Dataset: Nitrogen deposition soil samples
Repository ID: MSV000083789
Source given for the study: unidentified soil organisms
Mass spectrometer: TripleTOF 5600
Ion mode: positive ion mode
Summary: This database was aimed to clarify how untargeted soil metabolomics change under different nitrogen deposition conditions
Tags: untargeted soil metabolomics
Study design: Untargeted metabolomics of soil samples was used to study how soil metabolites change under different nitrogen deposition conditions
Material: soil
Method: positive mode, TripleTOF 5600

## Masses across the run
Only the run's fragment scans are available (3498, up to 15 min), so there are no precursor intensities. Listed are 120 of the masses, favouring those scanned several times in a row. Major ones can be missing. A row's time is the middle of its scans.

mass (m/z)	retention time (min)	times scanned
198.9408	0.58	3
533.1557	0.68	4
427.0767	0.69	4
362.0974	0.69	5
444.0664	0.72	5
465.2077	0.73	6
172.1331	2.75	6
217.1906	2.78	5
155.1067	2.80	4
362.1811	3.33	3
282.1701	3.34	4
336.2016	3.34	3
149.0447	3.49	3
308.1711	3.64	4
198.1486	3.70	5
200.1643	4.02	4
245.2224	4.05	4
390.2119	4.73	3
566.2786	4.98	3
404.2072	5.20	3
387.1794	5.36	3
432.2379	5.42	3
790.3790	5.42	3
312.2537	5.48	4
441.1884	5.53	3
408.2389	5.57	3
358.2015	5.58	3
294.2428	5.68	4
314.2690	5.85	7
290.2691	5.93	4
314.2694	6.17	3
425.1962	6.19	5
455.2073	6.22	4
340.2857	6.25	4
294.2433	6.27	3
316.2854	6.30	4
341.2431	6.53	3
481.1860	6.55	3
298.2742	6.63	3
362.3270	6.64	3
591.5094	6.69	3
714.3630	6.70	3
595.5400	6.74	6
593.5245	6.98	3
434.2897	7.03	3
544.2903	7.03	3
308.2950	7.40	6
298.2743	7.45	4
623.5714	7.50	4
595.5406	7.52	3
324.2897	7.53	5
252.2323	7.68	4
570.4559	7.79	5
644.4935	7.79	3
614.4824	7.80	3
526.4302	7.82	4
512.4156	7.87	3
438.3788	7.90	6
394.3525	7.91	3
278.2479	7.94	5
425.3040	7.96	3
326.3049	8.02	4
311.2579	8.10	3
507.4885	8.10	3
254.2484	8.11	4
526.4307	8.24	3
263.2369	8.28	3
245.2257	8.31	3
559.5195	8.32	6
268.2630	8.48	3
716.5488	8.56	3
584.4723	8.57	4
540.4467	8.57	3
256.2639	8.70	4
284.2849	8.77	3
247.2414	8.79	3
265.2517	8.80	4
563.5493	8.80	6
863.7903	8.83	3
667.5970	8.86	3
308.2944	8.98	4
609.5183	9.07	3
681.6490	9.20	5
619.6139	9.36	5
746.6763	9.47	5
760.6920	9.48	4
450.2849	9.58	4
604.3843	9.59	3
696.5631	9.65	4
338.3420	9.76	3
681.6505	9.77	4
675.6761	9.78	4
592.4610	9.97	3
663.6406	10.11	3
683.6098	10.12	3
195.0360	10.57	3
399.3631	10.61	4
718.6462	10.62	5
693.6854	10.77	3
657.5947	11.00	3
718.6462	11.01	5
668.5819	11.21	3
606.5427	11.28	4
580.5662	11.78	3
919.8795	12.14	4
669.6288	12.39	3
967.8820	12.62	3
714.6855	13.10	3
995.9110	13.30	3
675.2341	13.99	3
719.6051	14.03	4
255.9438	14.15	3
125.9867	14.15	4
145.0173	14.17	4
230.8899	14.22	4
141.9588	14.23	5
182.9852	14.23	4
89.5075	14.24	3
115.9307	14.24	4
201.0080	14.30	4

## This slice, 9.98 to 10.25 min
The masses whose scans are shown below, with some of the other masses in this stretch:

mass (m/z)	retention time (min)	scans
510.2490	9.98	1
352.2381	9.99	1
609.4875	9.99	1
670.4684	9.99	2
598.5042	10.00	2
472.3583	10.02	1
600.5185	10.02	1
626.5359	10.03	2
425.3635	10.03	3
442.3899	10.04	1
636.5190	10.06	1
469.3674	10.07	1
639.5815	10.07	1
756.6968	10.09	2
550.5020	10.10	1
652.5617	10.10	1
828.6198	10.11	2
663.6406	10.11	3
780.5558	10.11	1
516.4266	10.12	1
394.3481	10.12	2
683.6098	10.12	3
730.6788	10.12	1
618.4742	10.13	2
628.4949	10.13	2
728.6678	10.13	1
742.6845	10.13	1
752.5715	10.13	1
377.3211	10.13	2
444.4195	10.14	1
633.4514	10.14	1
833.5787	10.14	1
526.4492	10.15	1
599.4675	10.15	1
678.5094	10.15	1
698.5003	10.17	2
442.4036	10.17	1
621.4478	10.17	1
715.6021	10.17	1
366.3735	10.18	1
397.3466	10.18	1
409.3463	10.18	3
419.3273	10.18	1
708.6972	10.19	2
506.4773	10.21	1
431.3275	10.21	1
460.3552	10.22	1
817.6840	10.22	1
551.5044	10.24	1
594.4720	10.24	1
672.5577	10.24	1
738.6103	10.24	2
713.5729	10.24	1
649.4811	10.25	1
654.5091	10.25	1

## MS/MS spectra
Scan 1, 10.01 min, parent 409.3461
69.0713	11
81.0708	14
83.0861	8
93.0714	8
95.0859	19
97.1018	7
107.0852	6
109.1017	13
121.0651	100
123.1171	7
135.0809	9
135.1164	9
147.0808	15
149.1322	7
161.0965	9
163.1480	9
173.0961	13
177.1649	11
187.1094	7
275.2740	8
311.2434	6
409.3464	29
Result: Ion C29H45O+, likely [M+H]+ of C29H44O; structure open. Likely class: Steroids and steroid derivatives.
Structure candidates for C29H44O [M+H]+, most likely first: C=C(C)C(CC)CCC(C)C1CCC2C3CCC4=CC(=O)C=CC4(C)C3CCC12C (in silico) 0.14; none of these 0.86
Peak formulas, by exact mass: 69.0713 = C5H9+; 81.0708 = C6H9+; 83.0861 = C6H11+; 93.0714 = C7H9+; 95.0859 = C7H11+; 97.1018 = C7H13+; 107.0852 = C8H11+; 109.1017 = C8H13+; 121.0651 = C8H9O+; 123.1171 = C9H15+; 135.0809 = C9H11O+; 135.1164 = C10H15+; 147.0808 = C10H11O+; 149.1322 = C11H17+; 161.0965 = C11H13O+; 163.1480 = C12H19+; 173.0961 = C12H13O+; 177.1649 = C13H21+; 275.2740 = C20H35+; 409.3464 = C29H45O+ precursor

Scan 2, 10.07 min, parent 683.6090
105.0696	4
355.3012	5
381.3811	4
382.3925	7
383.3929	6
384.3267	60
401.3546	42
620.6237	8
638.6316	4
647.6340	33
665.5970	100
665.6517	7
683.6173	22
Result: Ion formula probably C44H79N2O3+. Another ion of the same compound would help confirm this.
Peak formulas, by exact mass: 355.3012 = C25H39O+; 381.3811 = C24H49N2O+; 384.3267 = C26H42NO+; 401.3546 = C26H45N2O+; 665.5970 = C44H77N2O2+ (H2O lost); 683.6173 = C44H79N2O3+ precursor

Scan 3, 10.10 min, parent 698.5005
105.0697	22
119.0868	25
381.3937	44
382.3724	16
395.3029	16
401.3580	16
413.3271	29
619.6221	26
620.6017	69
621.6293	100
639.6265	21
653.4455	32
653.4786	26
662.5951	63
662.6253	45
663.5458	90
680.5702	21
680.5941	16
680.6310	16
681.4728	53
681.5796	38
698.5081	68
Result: Mass differences fit NH3 to 681.4728, CH3NO to 653.4786, C2H7N to 653.4455.

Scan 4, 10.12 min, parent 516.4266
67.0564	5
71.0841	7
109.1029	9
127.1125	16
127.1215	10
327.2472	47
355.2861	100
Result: Ion C29H58NO6+, likely [M+NH4]+ of C29H54O6; structure open. Likely class: Glycerolipids.
Peak formulas, by exact mass: 71.0841 = C5H11+; 109.1029 = C8H13+; 127.1125 = C8H15O+; 355.2861 = C21H39O4+

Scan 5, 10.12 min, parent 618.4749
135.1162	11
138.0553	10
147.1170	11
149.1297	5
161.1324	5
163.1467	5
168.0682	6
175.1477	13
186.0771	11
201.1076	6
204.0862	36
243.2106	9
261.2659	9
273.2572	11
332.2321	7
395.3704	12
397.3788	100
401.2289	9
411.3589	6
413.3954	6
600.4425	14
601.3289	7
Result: Ion formula probably C37H64NO6+.
Peak formulas, by exact mass: 135.1162 = C10H15+; 138.0553 = C7H8NO2+; 147.1170 = C11H15+; 161.1324 = C12H17+; 163.1467 = C12H19+; 175.1477 = C13H19+; 186.0771 = C8H12NO4+; 204.0862 = C8H14NO5+; 243.2106 = C18H27+; 273.2572 = C20H33+; 395.3704 = C29H47+; 411.3589 = C29H47O+; 413.3954 = C26H53O3+

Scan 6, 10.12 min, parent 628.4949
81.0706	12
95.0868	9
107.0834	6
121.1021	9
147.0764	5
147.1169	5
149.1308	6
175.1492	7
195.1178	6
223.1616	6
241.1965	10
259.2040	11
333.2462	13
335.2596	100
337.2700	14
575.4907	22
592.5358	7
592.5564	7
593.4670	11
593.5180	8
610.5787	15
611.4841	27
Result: Ion formula C39H66NO5+; adduct and structure open. Likely class: Glycerolipids.
Peak formulas, by exact mass: 81.0706 = C6H9+; 95.0868 = C7H11+; 121.1021 = C9H13+; 147.1169 = C11H15+; 175.1492 = C13H19+; 195.1178 = C15H15+; 241.1965 = C18H25+; 259.2040 = C18H27O+; 335.2596 = C21H35O3+

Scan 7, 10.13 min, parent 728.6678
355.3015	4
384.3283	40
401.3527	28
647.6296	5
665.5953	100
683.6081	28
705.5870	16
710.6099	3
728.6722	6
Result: Formula candidates: C46H86N3O3+ 0.39. Mass differences fit C2H7N to 683.6081.

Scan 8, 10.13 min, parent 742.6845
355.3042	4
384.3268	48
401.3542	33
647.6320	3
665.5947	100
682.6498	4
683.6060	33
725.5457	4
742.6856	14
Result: Formula candidates: C47H88N3O3+ 0.36.

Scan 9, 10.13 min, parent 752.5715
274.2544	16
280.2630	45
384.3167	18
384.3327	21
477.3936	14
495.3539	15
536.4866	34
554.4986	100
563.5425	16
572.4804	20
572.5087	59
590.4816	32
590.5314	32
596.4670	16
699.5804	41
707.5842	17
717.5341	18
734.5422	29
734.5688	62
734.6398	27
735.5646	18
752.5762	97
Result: Mass differences fit H2O + NH3 to 717.5341, C6H12O6 to 572.5087.

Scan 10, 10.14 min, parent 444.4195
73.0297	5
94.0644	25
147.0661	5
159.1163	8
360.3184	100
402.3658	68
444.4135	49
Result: Ion formula C30H54NO+; adduct and structure open. This scan alone may not settle the call. Some main peaks are unassigned, so the spectrum may be mixed.

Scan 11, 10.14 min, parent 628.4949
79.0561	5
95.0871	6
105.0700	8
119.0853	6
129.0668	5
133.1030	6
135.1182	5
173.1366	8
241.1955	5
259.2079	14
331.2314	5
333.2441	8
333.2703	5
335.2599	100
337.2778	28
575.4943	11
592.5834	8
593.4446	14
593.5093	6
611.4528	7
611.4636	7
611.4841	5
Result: Ion formula C39H66NO5+; adduct and structure open. Likely class: Glycerolipids.
Peak formulas, by exact mass: 95.0871 = C7H11+; 105.0700 = C8H9+; 119.0853 = C9H11+; 135.1182 = C10H15+; 241.1955 = C18H25+; 259.2079 = C18H27O+; 333.2441 = C21H33O3+; 335.2599 = C21H35O3+; 611.4636 = C39H63O5+ (NH3 lost)

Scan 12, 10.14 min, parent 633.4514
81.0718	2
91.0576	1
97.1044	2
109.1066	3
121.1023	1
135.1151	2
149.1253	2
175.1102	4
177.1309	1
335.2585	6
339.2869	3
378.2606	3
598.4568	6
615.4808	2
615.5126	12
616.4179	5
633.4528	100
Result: Ion formula C39H62NaO5+; adduct and structure open. Another ion of the same compound would help confirm this.

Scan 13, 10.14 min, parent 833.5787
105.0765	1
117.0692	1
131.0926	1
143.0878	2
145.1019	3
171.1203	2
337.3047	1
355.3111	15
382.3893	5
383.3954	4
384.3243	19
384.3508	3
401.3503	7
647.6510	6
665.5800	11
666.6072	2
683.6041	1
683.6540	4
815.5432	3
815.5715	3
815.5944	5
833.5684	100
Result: Mass differences fit H2O to 815.5715. Fragments with one fitting formula: 145.1019 C11H13+.

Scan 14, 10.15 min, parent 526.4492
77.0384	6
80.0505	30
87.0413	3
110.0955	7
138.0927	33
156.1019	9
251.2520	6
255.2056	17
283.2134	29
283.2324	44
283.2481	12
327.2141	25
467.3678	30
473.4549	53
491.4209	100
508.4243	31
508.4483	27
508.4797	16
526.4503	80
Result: Ion formula C31H60NO5+; adduct and structure open. This scan alone may not settle the call.

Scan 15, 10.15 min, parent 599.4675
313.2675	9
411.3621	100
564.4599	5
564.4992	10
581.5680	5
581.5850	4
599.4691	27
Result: Ion formula probably C38H63O5+.
Structure candidates for C38H62O5 [M+H]+, most likely first: CC1CCC2(C(=O)OC(C)(C)C(=O)OC(C)(C)C)CCC3(C)C(=CCC4C5(C)CCC(O)C(C)(C)C5CCC43C)C2C1C 0.34; none of these 0.66
Peak formulas, by exact mass: 411.3621 = C29H47O+; 599.4691 = C38H63O5+ precursor

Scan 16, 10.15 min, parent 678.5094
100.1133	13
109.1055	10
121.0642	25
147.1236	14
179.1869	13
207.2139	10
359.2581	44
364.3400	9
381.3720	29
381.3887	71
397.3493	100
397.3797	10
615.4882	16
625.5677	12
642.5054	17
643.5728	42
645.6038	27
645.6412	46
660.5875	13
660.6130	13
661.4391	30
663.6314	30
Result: Ion formula probably C43H68NO5+. This scan alone may not settle the call.

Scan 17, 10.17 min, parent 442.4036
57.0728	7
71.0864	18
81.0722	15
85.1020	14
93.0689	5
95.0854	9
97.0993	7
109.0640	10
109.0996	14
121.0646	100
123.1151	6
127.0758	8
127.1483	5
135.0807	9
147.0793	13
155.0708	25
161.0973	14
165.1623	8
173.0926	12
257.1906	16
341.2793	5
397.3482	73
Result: Formula candidates: C30H52NO+ 0.71. Top candidate: [M+H]+ of C30H51NO. Under C30H52NO+: assigned product ions: 397.3482 C28H45O+, 257.1906 C18H25O+, 161.0973 C11H13O+, 147.0793 C10H11O+, 135.0807 C9H11O+, 127.1483 C9H19+, 121.0646 C8H9O+, 109.0640 C7H9O+, 95.0854 C7H11+, 93.0689 C7H9+, 85.1020 C6H13+, 71.0864 C5H11+. Mass differences fit C2H7N to 397.3482.

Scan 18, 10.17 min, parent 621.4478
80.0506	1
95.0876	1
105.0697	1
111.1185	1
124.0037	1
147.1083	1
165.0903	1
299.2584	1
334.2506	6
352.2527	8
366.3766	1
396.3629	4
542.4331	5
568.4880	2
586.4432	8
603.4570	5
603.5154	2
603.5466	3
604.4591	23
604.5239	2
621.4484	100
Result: Ion formula probably C38H62NaO5+. Another ion of the same compound would help confirm this.

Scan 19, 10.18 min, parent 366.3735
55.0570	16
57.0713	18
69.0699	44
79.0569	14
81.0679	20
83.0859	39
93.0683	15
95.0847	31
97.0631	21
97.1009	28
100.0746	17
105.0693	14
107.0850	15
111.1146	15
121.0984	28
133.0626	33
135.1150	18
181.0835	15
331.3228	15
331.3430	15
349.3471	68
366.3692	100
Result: Formula candidates: C24H48NO+ 0.88. Top candidate: [M+H]+ of C24H47NO. Under C24H48NO+: fragments: 349.3471 C24H45O+, 107.0850 C8H11+, 105.0693 C8H9+, 100.0746 C5H10NO+, 97.1009 C7H13+, 95.0847 C7H11+, 83.0859 C6H11+, 69.0699 C5H9+, 57.0713 C4H9+. Mass differences fit NH3 to 349.3471.

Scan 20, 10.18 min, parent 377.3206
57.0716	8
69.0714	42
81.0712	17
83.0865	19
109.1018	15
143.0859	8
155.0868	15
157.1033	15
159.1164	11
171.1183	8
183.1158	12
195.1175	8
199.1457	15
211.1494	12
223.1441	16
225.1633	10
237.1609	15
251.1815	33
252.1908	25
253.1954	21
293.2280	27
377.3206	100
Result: Ion formula C28H41+; adduct and structure open. Likely class: Steroids and steroid derivatives.
Peak formulas, by exact mass: 57.0716 = C4H9+; 69.0714 = C5H9+; 81.0712 = C6H9+; 83.0865 = C6H11+; 109.1018 = C8H13+; 143.0859 = C11H11+; 155.0868 = C12H11+; 159.1164 = C12H15+; 171.1183 = C13H15+; 183.1158 = C14H15+; 195.1175 = C15H15+; 211.1494 = C16H19+; 225.1633 = C17H21+; 251.1815 = C19H23+; 253.1954 = C19H25+; 293.2280 = C22H29+ (C6H12 lost); 377.3206 = C28H41+ precursor

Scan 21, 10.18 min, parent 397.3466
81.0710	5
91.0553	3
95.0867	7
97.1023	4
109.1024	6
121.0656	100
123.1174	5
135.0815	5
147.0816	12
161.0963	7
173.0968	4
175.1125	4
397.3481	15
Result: Ion C28H45O+, likely [M+H]+ of C28H44O; structure open.
Structure candidates for C28H44O [M+H]+, most likely first: CC(C)C(C)CCC(C)C1CCC2C3CCC4=CC(=O)C=CC4(C)C3CCC12C (in silico) 0.10; CCC(CCC(C)C1CCC2C1CCC1C2CCC2=CC(=O)C=CC21C)C(C)C 0.06; none of these 0.84
Peak formulas, by exact mass: 81.0710 = C6H9+; 95.0867 = C7H11+; 97.1023 = C7H13+; 109.1024 = C8H13+; 121.0656 = C8H9O+; 123.1174 = C9H15+; 135.0815 = C9H11O+; 147.0816 = C10H11O+; 161.0963 = C11H13O+; 397.3481 = C28H45O+ precursor

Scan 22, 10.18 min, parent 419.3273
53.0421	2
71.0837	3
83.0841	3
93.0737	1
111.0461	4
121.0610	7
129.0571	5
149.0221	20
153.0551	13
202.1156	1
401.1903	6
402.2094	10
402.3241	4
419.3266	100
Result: Elutes with scan 21, and the two masses fit one molecule, C28H44O, as [M+H]+ there and [M+Na]+ here. So this ion is probably C28H44NaO+.

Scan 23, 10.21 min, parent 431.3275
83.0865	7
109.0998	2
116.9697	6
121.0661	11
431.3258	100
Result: This mass peaks at the same time as that of scan 1, and together they fit one molecule, C29H44O, as [M+H]+ there and [M+Na]+ here. [M+Na]+ of C29H44O; best candidate, uncertain: CCC(C=CC(C)C1CCC2C3CCC4=CC(=O)C=CC4(C)C3CCC12C)C(C)C. Likely class: Steroids and steroid derivatives. Another ion of the same compound would help confirm this.
Peak formulas, by exact mass: 83.0865 = C6H11+; 121.0661 = C8H9O+; 431.3258 = C29H44NaO+ precursor

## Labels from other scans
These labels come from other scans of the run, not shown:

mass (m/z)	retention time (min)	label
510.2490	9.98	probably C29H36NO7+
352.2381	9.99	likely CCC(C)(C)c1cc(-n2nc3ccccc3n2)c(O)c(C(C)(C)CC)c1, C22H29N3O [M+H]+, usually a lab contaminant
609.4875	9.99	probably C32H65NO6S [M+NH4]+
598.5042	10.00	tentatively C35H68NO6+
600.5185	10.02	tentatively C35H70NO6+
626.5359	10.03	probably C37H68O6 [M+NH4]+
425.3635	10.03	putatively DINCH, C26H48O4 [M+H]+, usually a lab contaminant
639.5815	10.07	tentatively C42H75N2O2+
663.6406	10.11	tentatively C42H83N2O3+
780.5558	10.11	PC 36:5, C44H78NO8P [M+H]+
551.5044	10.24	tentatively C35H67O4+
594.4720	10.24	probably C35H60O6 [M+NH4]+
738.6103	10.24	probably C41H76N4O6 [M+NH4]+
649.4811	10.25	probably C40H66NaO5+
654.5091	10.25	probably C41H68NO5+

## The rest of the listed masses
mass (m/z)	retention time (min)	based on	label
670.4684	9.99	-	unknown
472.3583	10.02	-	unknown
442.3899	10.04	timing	probably [M+NH4]+ of the molecule that gives 425.3635 (putatively DINCH), usually a lab contaminant
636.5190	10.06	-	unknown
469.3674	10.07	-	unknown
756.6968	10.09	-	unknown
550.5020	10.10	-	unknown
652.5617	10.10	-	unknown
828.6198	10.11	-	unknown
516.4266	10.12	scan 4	probably C29H54O6 [M+NH4]+
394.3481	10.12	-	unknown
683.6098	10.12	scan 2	tentatively C44H79N2O3+
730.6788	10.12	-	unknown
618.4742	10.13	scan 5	tentatively C37H64NO6+
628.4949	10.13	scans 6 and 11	C39H66NO5+
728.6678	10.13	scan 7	unknown
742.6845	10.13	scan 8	unknown
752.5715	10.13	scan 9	unknown
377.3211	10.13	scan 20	C28H41+
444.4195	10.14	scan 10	probably C30H54NO+ (the spectrum may be mixed)
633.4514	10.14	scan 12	probably C39H62NaO5+
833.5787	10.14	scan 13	unknown
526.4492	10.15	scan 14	probably C31H60NO5+
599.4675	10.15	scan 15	tentatively C38H63O5+
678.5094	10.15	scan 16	tentatively C43H68NO5+
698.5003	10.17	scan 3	unknown
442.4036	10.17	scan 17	unknown
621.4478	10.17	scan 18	tentatively C38H62NaO5+
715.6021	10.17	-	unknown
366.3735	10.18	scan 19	unknown
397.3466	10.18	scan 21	probably C28H44O [M+H]+
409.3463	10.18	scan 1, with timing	probably [M+H]+ of the molecule that gives 431.3275 (C29H44O)
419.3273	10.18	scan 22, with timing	probably [M+Na]+ of the molecule that gives 397.3466 (C28H44O)
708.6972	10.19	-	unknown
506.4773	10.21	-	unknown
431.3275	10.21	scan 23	tentatively CCC(C=CC(C)C1CCC2C3CCC4=CC(=O)C=CC4(C)C3CCC12C)C(C)C, C29H44O [M+Na]+
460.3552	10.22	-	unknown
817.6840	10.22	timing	probably [2M+H]+ of the molecule that gives 431.3275 (C29H44O)
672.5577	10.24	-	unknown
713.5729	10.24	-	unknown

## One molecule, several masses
- At 10.03 min, 2 masses probably come from one molecule, putatively DINCH (C26H48O4), usually a lab contaminant: 425.3635 [M+H]+ and 442.3899 [M+NH4]+.
- At 10.18 min, 2 masses probably come from one molecule, C28H44O: 397.3466 [M+H]+ and 419.3273 [M+Na]+.
- At 10.21 min, 3 masses probably come from one molecule, tentatively CCC(C=CC(C)C1CCC2C3CCC4=CC(=O)C=CC4(C)C3CCC12C)C(C)C (C29H44O): 431.3275 [M+Na]+, 409.3463 [M+H]+ and 817.6840 [2M+H]+.